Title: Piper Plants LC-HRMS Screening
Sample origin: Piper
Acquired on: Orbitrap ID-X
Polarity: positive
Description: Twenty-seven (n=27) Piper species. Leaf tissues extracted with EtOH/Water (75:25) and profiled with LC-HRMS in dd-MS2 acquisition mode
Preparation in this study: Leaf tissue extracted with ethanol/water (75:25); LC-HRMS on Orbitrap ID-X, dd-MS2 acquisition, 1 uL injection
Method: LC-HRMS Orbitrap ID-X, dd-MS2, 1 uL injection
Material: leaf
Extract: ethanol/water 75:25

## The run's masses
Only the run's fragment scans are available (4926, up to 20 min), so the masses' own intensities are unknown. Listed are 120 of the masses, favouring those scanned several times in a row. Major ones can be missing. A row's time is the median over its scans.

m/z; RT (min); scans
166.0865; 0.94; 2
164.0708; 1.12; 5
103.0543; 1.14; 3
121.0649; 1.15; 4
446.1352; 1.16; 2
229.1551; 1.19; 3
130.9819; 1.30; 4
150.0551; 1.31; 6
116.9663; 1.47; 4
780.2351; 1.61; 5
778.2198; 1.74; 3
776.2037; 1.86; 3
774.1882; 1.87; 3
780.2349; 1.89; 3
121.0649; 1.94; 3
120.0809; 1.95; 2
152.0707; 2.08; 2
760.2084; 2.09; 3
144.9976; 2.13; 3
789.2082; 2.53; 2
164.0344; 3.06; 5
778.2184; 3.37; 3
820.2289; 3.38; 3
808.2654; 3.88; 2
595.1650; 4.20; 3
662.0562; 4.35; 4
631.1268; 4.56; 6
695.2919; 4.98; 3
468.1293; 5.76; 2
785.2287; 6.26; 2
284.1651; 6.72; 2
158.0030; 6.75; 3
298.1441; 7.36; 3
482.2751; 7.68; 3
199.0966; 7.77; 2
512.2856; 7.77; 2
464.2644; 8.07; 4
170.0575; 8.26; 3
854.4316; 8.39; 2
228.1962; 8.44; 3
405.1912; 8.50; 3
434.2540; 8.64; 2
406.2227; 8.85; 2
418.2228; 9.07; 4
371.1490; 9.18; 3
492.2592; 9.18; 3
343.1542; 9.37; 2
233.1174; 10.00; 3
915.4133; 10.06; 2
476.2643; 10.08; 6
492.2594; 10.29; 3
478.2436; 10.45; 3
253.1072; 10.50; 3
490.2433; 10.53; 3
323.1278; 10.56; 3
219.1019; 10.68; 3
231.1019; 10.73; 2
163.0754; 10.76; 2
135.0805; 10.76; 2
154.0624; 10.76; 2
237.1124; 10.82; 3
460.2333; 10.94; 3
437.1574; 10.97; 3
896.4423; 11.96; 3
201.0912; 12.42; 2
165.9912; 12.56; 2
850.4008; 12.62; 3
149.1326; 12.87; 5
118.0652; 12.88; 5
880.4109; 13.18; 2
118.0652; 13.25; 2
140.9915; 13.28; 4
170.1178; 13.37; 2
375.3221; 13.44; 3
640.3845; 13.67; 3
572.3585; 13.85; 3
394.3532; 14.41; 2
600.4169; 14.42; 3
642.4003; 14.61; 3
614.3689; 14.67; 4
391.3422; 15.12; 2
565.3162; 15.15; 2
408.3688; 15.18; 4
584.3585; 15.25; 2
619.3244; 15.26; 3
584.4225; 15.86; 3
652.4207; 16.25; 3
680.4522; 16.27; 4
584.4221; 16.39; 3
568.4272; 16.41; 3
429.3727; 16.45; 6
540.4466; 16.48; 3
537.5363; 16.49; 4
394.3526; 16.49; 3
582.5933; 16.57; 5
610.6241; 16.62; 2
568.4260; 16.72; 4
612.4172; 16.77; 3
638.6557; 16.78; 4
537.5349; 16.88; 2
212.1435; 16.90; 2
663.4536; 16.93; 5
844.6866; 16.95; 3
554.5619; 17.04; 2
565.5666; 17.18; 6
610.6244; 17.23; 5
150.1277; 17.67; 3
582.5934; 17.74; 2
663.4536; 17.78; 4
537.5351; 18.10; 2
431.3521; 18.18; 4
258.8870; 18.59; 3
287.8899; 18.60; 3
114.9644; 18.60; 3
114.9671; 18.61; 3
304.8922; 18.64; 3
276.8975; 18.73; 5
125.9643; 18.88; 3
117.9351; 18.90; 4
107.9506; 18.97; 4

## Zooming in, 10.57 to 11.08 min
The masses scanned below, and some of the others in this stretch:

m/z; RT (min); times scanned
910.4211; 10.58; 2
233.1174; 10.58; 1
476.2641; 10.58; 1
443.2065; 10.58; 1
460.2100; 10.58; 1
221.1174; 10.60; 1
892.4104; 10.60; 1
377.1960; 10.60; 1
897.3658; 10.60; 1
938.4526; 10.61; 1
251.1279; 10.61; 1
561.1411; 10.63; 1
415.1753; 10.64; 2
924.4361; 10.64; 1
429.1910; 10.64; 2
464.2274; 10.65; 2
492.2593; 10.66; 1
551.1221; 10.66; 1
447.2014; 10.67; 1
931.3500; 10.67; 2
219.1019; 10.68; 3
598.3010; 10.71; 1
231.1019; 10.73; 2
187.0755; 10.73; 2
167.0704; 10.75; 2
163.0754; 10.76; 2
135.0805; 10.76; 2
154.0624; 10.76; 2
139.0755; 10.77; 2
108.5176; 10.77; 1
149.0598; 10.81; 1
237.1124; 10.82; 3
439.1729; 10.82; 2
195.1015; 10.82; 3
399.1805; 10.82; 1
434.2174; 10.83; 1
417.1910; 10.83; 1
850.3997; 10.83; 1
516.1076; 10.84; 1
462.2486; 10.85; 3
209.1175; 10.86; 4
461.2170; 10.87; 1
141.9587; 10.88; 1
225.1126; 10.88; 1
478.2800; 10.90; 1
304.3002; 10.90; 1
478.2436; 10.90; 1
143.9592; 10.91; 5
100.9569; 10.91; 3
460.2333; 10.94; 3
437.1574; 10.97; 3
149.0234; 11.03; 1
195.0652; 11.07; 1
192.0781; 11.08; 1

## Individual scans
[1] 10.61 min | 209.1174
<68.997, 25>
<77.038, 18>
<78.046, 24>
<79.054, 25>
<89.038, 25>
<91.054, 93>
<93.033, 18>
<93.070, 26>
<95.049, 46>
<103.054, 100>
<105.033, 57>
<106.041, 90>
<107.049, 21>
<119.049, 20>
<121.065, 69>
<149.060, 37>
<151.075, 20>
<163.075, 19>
Composition C12H17O3+; not identified further.
Peak formulas, by exact mass:
m/z 68.997 C3HO2+
m/z 77.038 C6H5+
m/z 78.046 C6H6+•
m/z 79.054 C6H7+
m/z 89.038 C7H5+
m/z 91.054 C7H7+
m/z 93.033 C6H5O+
m/z 93.070 C7H9+
m/z 95.049 C6H7O+
m/z 103.054 C8H7+
m/z 105.033 C7H5O+
m/z 106.041 C7H6O+•
m/z 107.049 C7H7O+
m/z 119.049 C8H7O+ loss of C4H10O2
m/z 121.065 C8H9O+ loss of C4H8O2
m/z 149.060 C9H9O2+ loss of C3H8O
m/z 151.075 C9H11O2+ loss of C3H6O
m/z 163.075 C10H11O2+ loss of C2H6O

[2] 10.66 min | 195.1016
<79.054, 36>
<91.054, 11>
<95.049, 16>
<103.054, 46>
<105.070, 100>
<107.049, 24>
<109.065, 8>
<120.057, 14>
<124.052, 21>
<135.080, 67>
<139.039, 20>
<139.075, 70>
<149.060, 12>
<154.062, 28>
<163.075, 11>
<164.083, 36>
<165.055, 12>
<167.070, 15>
Composition C11H15O3+; not identified further. Possibly formed in the source.
Peak formulas, by exact mass:
m/z 79.054 C6H7+
m/z 91.054 C7H7+
m/z 95.049 C6H7O+
m/z 103.054 C8H7+ loss of C3H8O3
m/z 105.070 C8H9+ loss of C3H6O3
m/z 107.049 C7H7O+ loss of C4H8O2
m/z 109.065 C7H9O+ loss of C4H6O2
m/z 120.057 C8H8O+•
m/z 124.052 C7H8O2+•
m/z 135.080 C9H11O+ loss of C2H4O2
m/z 139.039 C7H7O3+ loss of C4H8
m/z 139.075 C8H11O2+ loss of C3H4O
m/z 149.060 C9H9O2+ loss of C2H6O
m/z 154.062 C8H10O3+•
m/z 163.075 C10H11O2+ loss of CH4O
m/z 164.083 C10H12O2+•
m/z 165.055 C9H9O3+ loss of C2H6
m/z 167.070 C9H11O3+ loss of C2H4

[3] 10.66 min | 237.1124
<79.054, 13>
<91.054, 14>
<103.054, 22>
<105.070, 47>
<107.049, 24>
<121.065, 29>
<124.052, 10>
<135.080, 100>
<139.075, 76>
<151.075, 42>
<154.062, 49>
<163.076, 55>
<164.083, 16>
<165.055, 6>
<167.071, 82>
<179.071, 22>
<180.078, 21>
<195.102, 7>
Likely formula C13H16O4 ([M+H]+, ion C13H17O4+).
Peak formulas, by exact mass:
m/z 79.054 C6H7+
m/z 91.054 C7H7+
m/z 103.054 C8H7+
m/z 105.070 C8H9+
m/z 107.049 C7H7O+
m/z 121.065 C8H9O+
m/z 124.052 C7H8O2+•
m/z 135.080 C9H11O+
m/z 139.075 C8H11O2+ loss of C5H6O2
m/z 151.075 C9H11O2+ loss of C4H6O2
m/z 154.062 C8H10O3+•
m/z 163.076 C10H11O2+ loss of C3H6O2
m/z 164.083 C10H12O2+•
m/z 165.055 C9H9O3+ loss of C4H8O
m/z 167.071 C9H11O3+ loss of C4H6O
m/z 179.071 C10H11O3+ loss of C3H6O
m/z 180.078 C10H12O3+•
m/z 195.102 C11H15O3+ loss of C2H2O

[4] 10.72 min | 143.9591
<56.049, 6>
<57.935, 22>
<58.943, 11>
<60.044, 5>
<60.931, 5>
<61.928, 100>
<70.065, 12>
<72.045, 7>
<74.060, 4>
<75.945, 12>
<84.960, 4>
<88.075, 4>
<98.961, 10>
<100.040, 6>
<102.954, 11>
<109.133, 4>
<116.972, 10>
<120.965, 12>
Likely inorganic or metal-containing ion.

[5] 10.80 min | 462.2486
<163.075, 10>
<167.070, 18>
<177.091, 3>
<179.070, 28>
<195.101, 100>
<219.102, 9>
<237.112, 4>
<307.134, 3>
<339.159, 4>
Best ion formula, uncertain: C25H36NO7+.
Peak formulas, by exact mass:
m/z 163.075 C10H11O2+
m/z 167.070 C9H11O3+
m/z 179.070 C10H11O3+
m/z 195.101 C11H15O3+
m/z 219.102 C13H15O3+
m/z 237.112 C13H17O4+

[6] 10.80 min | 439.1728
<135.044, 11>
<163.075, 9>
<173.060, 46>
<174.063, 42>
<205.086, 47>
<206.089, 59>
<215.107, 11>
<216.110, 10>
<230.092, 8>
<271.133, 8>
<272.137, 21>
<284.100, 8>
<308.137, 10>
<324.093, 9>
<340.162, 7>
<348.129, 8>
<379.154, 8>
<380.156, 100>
Best ion formula, uncertain: C23H28NaO7+. This scan alone may not settle the call.

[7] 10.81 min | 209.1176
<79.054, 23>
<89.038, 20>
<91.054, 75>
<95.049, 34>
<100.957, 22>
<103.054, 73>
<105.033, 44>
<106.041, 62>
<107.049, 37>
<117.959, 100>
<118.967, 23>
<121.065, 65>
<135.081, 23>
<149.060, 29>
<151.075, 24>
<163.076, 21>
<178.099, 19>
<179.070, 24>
Composition C12H17O3+; not identified further.
Peak formulas, by exact mass:
m/z 79.054 C6H7+
m/z 89.038 C7H5+
m/z 91.054 C7H7+
m/z 95.049 C6H7O+
m/z 103.054 C8H7+
m/z 105.033 C7H5O+
m/z 106.041 C7H6O+•
m/z 107.049 C7H7O+
m/z 121.065 C8H9O+ loss of C4H8O2
m/z 135.081 C9H11O+ loss of C3H6O2
m/z 149.060 C9H9O2+ loss of C3H8O
m/z 151.075 C9H11O2+ loss of C3H6O
m/z 163.076 C10H11O2+ loss of C2H6O
m/z 178.099 C11H14O2+•
m/z 179.070 C10H11O3+ loss of C2H6

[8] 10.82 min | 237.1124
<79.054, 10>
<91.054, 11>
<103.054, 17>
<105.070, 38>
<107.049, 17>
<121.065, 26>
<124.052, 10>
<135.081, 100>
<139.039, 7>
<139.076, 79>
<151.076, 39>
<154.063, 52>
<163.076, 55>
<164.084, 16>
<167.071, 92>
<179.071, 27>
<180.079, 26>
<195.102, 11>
Composition C13H17O4+; not identified further.
Peak formulas, by exact mass:
m/z 79.054 C6H7+
m/z 91.054 C7H7+
m/z 103.054 C8H7+
m/z 105.070 C8H9+
m/z 107.049 C7H7O+
m/z 121.065 C8H9O+
m/z 135.081 C9H11O+
m/z 139.039 C7H7O3+ loss of C6H10O
m/z 139.076 C8H11O2+ loss of C5H6O2
m/z 151.076 C9H11O2+ loss of C4H6O2
m/z 154.063 C8H10O3+•
m/z 163.076 C10H11O2+ loss of C3H6O2
m/z 164.084 C10H12O2+•
m/z 167.071 C9H11O3+ loss of C4H6O
m/z 179.071 C10H11O3+ loss of C3H6O
m/z 180.079 C10H12O3+•
m/z 195.102 C11H15O3+ loss of C2H2O

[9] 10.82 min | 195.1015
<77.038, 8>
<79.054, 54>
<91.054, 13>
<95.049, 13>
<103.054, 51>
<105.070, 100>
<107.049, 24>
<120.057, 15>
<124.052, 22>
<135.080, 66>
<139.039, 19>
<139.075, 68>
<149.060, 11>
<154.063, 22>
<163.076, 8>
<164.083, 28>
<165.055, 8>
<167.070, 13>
Composition C11H15O3+; not identified further.
Peak formulas, by exact mass:
m/z 77.038 C6H5+
m/z 79.054 C6H7+
m/z 91.054 C7H7+
m/z 95.049 C6H7O+
m/z 103.054 C8H7+ loss of C3H8O3
m/z 105.070 C8H9+ loss of C3H6O3
m/z 107.049 C7H7O+ loss of C4H8O2
m/z 120.057 C8H8O+•
m/z 124.052 C7H8O2+•
m/z 135.080 C9H11O+ loss of C2H4O2
m/z 139.039 C7H7O3+ loss of C4H8
m/z 139.075 C8H11O2+ loss of C3H4O
m/z 149.060 C9H9O2+ loss of C2H6O
m/z 154.063 C8H10O3+•
m/z 163.076 C10H11O2+ loss of CH4O
m/z 164.083 C10H12O2+•
m/z 165.055 C9H9O3+ loss of C2H6
m/z 167.070 C9H11O3+ loss of C2H4

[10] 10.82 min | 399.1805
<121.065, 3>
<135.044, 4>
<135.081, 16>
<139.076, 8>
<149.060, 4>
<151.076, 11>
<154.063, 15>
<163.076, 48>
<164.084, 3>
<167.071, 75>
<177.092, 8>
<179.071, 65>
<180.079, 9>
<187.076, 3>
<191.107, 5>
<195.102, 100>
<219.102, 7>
Likely formula C23H26O6 ([M+H]+, ion C23H27O6+).
Peak formulas, by exact mass:
m/z 135.081 C9H11O+
m/z 139.076 C8H11O2+
m/z 149.060 C9H9O2+
m/z 151.076 C9H11O2+
m/z 154.063 C8H10O3+•
m/z 163.076 C10H11O2+
m/z 167.071 C9H11O3+
m/z 177.092 C11H13O2+
m/z 179.071 C10H11O3+
m/z 191.107 C12H15O2+
m/z 195.102 C11H15O3+
m/z 219.102 C13H15O3+

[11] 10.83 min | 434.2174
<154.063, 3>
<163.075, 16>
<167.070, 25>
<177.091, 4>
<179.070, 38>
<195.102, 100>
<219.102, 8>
Likely formula C23H28O7 ([M+NH4]+, ion C23H32NO7+).
Peak formulas, by exact mass:
m/z 163.075 C10H11O2+
m/z 167.070 C9H11O3+
m/z 177.091 C11H13O2+
m/z 179.070 C10H11O3+
m/z 195.102 C11H15O3+
m/z 219.102 C13H15O3+

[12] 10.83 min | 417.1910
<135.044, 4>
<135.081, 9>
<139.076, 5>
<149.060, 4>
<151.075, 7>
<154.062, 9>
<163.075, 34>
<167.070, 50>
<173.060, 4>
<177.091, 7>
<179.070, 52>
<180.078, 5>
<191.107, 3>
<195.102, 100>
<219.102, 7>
Likely formula C23H28O7 ([M+H]+, ion C23H29O7+).
Peak formulas, by exact mass:
m/z 135.044 C8H7O2+
m/z 135.081 C9H11O+
m/z 139.076 C8H11O2+
m/z 149.060 C9H9O2+
m/z 151.075 C9H11O2+
m/z 163.075 C10H11O2+
m/z 167.070 C9H11O3+
m/z 177.091 C11H13O2+
m/z 179.070 C10H11O3+
m/z 195.102 C11H15O3+
m/z 219.102 C13H15O3+

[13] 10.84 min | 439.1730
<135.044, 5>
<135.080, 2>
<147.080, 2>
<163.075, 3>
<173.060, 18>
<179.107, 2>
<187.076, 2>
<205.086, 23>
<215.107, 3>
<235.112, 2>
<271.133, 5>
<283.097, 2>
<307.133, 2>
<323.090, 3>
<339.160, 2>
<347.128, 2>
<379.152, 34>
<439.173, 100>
Elutes with scan 11, and together they fit one molecule, C23H28O7, as [M+NH4]+ there and [M+Na]+ here. That would make the ion C23H28NaO7+.
Peak formulas, by exact mass:
m/z 135.044 C8H7O2+
m/z 135.080 C9H11O+
m/z 147.080 C10H11O+
m/z 163.075 C10H11O2+
m/z 173.060 C11H9O2+
m/z 179.107 C11H15O2+
m/z 187.076 C12H11O2+
m/z 205.086 C12H13O3+
m/z 215.107 C14H15O2+
m/z 235.112 C17H15O+
m/z 271.133 C17H19O3+
m/z 283.097 C17H15O4+
m/z 307.133 C20H19O3+
m/z 347.128 C22H19O4+
m/z 379.152 C21H24NaO5+ loss of C2H4O2
m/z 439.173 precursor

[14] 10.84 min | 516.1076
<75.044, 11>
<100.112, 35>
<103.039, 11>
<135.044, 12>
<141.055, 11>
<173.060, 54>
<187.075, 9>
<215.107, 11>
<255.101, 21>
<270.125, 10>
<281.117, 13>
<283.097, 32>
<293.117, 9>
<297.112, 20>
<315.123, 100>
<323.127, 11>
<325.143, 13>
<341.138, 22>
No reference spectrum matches. Tentative formulas, best first: C23H22N3O9S+, score 0.34. By mass alone: 141.055 C7H9O3+, 103.039 C4H7O3+, 100.112 C6H14N+, 75.044 C3H7O2+.

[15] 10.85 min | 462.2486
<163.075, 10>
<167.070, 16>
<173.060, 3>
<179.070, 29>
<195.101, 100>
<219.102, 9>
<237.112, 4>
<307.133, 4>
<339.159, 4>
Best ion formula, uncertain: C25H36NO7+.
Peak formulas, by exact mass:
m/z 163.075 C10H11O2+
m/z 167.070 C9H11O3+
m/z 179.070 C10H11O3+
m/z 195.101 C11H15O3+
m/z 219.102 C13H15O3+
m/z 237.112 C13H17O4+

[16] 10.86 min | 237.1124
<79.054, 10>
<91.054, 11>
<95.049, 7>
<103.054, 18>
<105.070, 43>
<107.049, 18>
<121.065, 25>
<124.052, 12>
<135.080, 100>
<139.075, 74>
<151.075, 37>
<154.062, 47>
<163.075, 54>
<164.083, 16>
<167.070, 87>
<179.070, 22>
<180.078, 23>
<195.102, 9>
Composition C13H17O4+; not identified further.
Peak formulas, by exact mass:
m/z 79.054 C6H7+
m/z 91.054 C7H7+
m/z 95.049 C6H7O+
m/z 103.054 C8H7+
m/z 105.070 C8H9+
m/z 107.049 C7H7O+
m/z 121.065 C8H9O+
m/z 124.052 C7H8O2+•
m/z 135.080 C9H11O+
m/z 139.075 C8H11O2+ loss of C5H6O2
m/z 151.075 C9H11O2+ loss of C4H6O2
m/z 154.062 C8H10O3+•
m/z 163.075 C10H11O2+ loss of C3H6O2
m/z 164.083 C10H12O2+•
m/z 167.070 C9H11O3+ loss of C4H6O
m/z 179.070 C10H11O3+ loss of C3H6O
m/z 180.078 C10H12O3+•
m/z 195.102 C11H15O3+ loss of C2H2O

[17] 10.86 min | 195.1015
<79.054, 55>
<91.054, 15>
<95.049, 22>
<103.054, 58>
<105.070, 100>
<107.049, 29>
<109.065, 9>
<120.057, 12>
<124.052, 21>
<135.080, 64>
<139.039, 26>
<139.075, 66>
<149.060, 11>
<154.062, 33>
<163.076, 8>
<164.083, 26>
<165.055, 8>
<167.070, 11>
Composition C11H15O3+; not identified further.
Peak formulas, by exact mass:
m/z 79.054 C6H7+
m/z 91.054 C7H7+
m/z 95.049 C6H7O+
m/z 103.054 C8H7+ loss of C3H8O3
m/z 105.070 C8H9+ loss of C3H6O3
m/z 107.049 C7H7O+ loss of C4H8O2
m/z 109.065 C7H9O+ loss of C4H6O2
m/z 120.057 C8H8O+•
m/z 124.052 C7H8O2+•
m/z 135.080 C9H11O+ loss of C2H4O2
m/z 139.039 C7H7O3+ loss of C4H8
m/z 139.075 C8H11O2+ loss of C3H4O
m/z 149.060 C9H9O2+ loss of C2H6O
m/z 154.062 C8H10O3+•
m/z 163.076 C10H11O2+ loss of CH4O
m/z 164.083 C10H12O2+•
m/z 165.055 C9H9O3+ loss of C2H6
m/z 167.070 C9H11O3+ loss of C2H4

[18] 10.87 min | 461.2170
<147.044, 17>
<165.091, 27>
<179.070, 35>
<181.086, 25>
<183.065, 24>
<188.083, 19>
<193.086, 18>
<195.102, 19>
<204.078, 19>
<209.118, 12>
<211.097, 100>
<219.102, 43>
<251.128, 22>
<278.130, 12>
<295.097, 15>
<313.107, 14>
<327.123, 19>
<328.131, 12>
Likely formula C25H32O8 ([M+H]+, ion C25H33O8+).
Peak formulas, by exact mass:
m/z 147.044 C9H7O2+
m/z 165.091 C10H13O2+
m/z 179.070 C10H11O3+
m/z 181.086 C10H13O3+
m/z 183.065 C9H11O4+
m/z 188.083 C12H12O2+•
m/z 193.086 C11H13O3+
m/z 195.102 C11H15O3+
m/z 204.078 C12H12O3+•
m/z 209.118 C12H17O3+
m/z 211.097 C11H15O4+
m/z 219.102 C13H15O3+
m/z 251.128 C14H19O4+
m/z 278.130 C19H18O2+•
m/z 313.107 C18H17O5+
m/z 327.123 C19H19O5+
m/z 328.131 C19H20O5+•

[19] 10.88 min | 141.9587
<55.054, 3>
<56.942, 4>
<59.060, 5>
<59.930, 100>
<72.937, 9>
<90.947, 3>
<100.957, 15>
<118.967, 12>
Likely inorganic or metal-containing ion.

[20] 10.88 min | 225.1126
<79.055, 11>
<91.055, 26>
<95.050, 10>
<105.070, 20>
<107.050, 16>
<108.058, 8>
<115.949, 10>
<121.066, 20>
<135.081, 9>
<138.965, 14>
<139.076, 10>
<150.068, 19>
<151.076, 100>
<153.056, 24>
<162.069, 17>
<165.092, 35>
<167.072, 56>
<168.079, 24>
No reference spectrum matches. No formula scored well. Losses from the precursor: C2H4O2 to 165.092, C6H10O4 to 79.055. By mass alone: 105.070 C8H9+, 95.050 C6H7O+, 91.055 C7H7+, 79.055 C6H7+. Possible markers: 91.055 (benzyl or tropylium).

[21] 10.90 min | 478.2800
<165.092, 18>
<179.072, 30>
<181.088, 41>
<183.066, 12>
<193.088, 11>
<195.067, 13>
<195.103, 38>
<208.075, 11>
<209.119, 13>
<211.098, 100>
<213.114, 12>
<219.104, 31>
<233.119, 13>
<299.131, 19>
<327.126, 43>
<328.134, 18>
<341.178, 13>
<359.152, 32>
Best ion formula, uncertain: C26H40NO7+.
Peak formulas, by exact mass:
m/z 181.088 C13H11N+•
m/z 193.088 C14H11N+•
m/z 195.067 C13H9NO+•
m/z 195.103 C14H13N+•
m/z 208.075 C14H10NO+
m/z 209.119 C15H15N+•
m/z 211.098 C14H13NO+•
m/z 213.114 C14H15NO+•
m/z 219.104 C16H13N+•
m/z 233.119 C17H15N+•

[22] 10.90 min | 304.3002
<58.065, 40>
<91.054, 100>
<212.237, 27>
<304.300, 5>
[M]+ of C21H38N; probably Benzododecinium, CCCCCCCCCCCC[N+](C)(C)Cc1ccccc1 or a near isomer.
Peak formulas, by exact mass:
m/z 58.065 C3H8N+
m/z 91.054 C7H7+
m/z 212.237 C14H30N+ loss of C7H8
m/z 304.300 precursor

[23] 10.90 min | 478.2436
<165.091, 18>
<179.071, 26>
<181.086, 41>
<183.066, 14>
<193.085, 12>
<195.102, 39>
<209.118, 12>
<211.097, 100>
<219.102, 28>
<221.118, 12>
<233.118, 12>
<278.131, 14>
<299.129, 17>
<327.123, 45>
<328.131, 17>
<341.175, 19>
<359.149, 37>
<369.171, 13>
Likely formula C25H32O8 ([M+NH4]+, ion C25H36NO8+).
Peak formulas, by exact mass:
m/z 165.091 C10H13O2+
m/z 179.071 C10H11O3+
m/z 181.086 C10H13O3+
m/z 183.066 C9H11O4+
m/z 193.085 C11H13O3+
m/z 195.102 C11H15O3+
m/z 209.118 C12H17O3+
m/z 211.097 C11H15O4+
m/z 219.102 C13H15O3+
m/z 221.118 C13H17O3+
m/z 233.118 C14H17O3+
m/z 328.131 C19H20O5+•
m/z 341.175 C21H25O4+
m/z 359.149 C20H23O6+

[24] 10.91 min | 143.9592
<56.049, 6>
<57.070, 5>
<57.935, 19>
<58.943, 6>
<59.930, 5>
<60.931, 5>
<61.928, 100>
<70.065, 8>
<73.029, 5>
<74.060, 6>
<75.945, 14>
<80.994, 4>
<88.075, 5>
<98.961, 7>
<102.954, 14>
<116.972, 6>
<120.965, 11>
Likely inorganic or metal-containing ion.

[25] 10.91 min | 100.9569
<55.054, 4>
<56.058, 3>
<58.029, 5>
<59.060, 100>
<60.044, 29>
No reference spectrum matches. No formula scored well.

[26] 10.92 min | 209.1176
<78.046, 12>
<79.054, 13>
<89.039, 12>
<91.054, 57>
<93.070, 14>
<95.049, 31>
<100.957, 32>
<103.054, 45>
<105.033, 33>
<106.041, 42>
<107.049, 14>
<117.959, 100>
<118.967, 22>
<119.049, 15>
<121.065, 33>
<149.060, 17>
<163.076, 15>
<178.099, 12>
Composition C12H17O3+; not identified further.
Peak formulas, by exact mass:
m/z 78.046 C6H6+•
m/z 79.054 C6H7+
m/z 89.039 C7H5+
m/z 91.054 C7H7+
m/z 93.070 C7H9+
m/z 95.049 C6H7O+
m/z 103.054 C8H7+
m/z 105.033 C7H5O+
m/z 106.041 C7H6O+•
m/z 107.049 C7H7O+
m/z 119.049 C8H7O+ loss of C4H10O2
m/z 121.065 C8H9O+ loss of C4H8O2
m/z 149.060 C9H9O2+ loss of C3H8O
m/z 163.076 C10H11O2+ loss of C2H6O
m/z 178.099 C11H14O2+•

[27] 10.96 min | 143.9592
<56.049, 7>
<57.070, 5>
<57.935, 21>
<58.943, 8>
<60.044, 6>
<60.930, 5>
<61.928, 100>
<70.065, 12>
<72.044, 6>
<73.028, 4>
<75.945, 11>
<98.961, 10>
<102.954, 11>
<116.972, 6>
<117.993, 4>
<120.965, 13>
Likely inorganic or metal-containing ion.

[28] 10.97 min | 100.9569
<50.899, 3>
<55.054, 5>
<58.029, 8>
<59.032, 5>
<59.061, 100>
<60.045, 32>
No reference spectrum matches. No formula scored well.

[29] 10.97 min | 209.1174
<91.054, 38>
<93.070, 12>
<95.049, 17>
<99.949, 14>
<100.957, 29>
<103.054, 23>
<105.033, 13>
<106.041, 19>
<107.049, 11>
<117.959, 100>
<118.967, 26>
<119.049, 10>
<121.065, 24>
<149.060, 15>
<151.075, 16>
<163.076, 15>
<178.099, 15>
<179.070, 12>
Composition C12H17O3+; not identified further.
Peak formulas, by exact mass:
m/z 91.054 C7H7+
m/z 93.070 C7H9+
m/z 95.049 C6H7O+
m/z 103.054 C8H7+
m/z 105.033 C7H5O+
m/z 106.041 C7H6O+•
m/z 107.049 C7H7O+
m/z 119.049 C8H7O+ loss of C4H10O2
m/z 121.065 C8H9O+ loss of C4H8O2
m/z 149.060 C9H9O2+ loss of C3H8O
m/z 151.075 C9H11O2+ loss of C3H6O
m/z 163.076 C10H11O2+ loss of C2H6O
m/z 178.099 C11H14O2+•
m/z 179.070 C10H11O3+ loss of C2H6

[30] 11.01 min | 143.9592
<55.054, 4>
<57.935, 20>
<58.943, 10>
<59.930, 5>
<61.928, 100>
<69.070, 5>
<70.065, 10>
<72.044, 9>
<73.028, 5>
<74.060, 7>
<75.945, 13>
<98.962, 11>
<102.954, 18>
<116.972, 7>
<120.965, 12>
Likely inorganic or metal-containing ion.

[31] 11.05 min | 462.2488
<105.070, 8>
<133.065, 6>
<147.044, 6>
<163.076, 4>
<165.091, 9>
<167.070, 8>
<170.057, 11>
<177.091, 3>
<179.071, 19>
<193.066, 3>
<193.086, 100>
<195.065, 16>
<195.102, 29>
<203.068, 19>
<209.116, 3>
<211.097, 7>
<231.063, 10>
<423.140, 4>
Best ion formula, uncertain: C25H36NO7+.
Peak formulas, by exact mass:
m/z 105.070 C8H9+
m/z 133.065 C9H9O+
m/z 147.044 C9H7O2+
m/z 165.091 C10H13O2+
m/z 167.070 C9H11O3+
m/z 170.057 C8H10O4+•
m/z 179.071 C10H11O3+
m/z 193.086 C11H13O3+
m/z 195.065 C10H11O4+
m/z 195.102 C11H15O3+

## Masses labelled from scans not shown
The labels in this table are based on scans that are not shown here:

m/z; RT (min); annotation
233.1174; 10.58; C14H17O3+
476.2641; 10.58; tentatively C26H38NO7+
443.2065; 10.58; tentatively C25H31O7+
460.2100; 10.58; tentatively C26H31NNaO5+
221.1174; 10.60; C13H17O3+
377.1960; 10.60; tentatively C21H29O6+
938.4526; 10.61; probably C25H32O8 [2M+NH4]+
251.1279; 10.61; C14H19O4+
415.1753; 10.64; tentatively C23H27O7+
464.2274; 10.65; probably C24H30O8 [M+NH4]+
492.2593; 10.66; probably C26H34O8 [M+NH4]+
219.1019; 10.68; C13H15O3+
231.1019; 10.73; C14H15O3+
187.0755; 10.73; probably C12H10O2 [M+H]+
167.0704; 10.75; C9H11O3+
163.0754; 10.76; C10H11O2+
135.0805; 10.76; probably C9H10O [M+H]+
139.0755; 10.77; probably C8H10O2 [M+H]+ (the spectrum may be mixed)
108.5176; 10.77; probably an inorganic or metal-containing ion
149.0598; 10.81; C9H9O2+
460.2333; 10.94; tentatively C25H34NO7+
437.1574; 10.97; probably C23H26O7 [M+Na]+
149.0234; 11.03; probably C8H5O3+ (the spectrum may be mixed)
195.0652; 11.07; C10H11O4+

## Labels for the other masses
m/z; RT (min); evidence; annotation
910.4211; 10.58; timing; probably [2M+NH4]+ of the molecule that gives 464.2274 (C24H30O8)
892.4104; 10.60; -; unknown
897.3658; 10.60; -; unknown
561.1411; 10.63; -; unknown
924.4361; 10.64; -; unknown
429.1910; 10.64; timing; probably [M+H-H2O]+ of the molecule that gives 464.2274 (C24H30O8)
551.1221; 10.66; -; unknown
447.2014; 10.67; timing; probably [M+H]+ of the molecule that gives 464.2274 (C24H30O8)
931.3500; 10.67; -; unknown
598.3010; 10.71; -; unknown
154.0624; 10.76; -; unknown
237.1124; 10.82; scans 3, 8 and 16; probably C13H16O4 [M+H]+
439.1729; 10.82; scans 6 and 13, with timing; probably [M+Na]+ of the molecule that gives 434.2174 (C23H28O7)
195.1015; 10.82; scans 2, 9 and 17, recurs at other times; C11H15O3+ (perhaps background, or a peak's tail)
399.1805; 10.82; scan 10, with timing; probably [M+H-H2O]+ of the molecule that gives 434.2174 (C23H28O7)
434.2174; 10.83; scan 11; probably C23H28O7 [M+NH4]+
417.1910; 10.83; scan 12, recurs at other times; probably C23H28O7 [M+H]+ (perhaps background, or a peak's tail)
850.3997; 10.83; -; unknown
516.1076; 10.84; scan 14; unknown
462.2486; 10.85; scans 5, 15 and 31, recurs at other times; tentatively C25H36NO7+ (perhaps background, or a peak's tail)
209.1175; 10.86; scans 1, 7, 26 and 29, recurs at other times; C12H17O3+ (perhaps background, or a peak's tail)
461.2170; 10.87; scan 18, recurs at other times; probably C25H32O8 [M+H]+ (perhaps background, or a peak's tail)
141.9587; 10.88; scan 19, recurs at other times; probably an inorganic or metal-containing ion (perhaps background, or a peak's tail)
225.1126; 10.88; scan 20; unknown
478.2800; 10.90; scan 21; tentatively C26H40NO7+
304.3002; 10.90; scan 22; likely Benzododecinium or an isomer, C21H38N [M]+, usually a lab contaminant
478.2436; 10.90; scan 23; probably C25H32O8 [M+NH4]+
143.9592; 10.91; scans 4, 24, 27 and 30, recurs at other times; probably an inorganic or metal-containing ion (perhaps background, or a peak's tail)
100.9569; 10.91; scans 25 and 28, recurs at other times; unknown (perhaps background, or a peak's tail)
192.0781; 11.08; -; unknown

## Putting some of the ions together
- At 10.65 min, 4 masses probably come from one molecule, C24H30O8: 464.2274 [M+NH4]+, 447.2014 [M+H]+, 429.1910 [M+H-H2O]+ and 910.4211 [2M+NH4]+.
- At 10.83 min, 3 masses probably come from one molecule, C23H28O7: 434.2174 [M+NH4]+, 439.1729 [M+Na]+ and 399.1805 [M+H-H2O]+.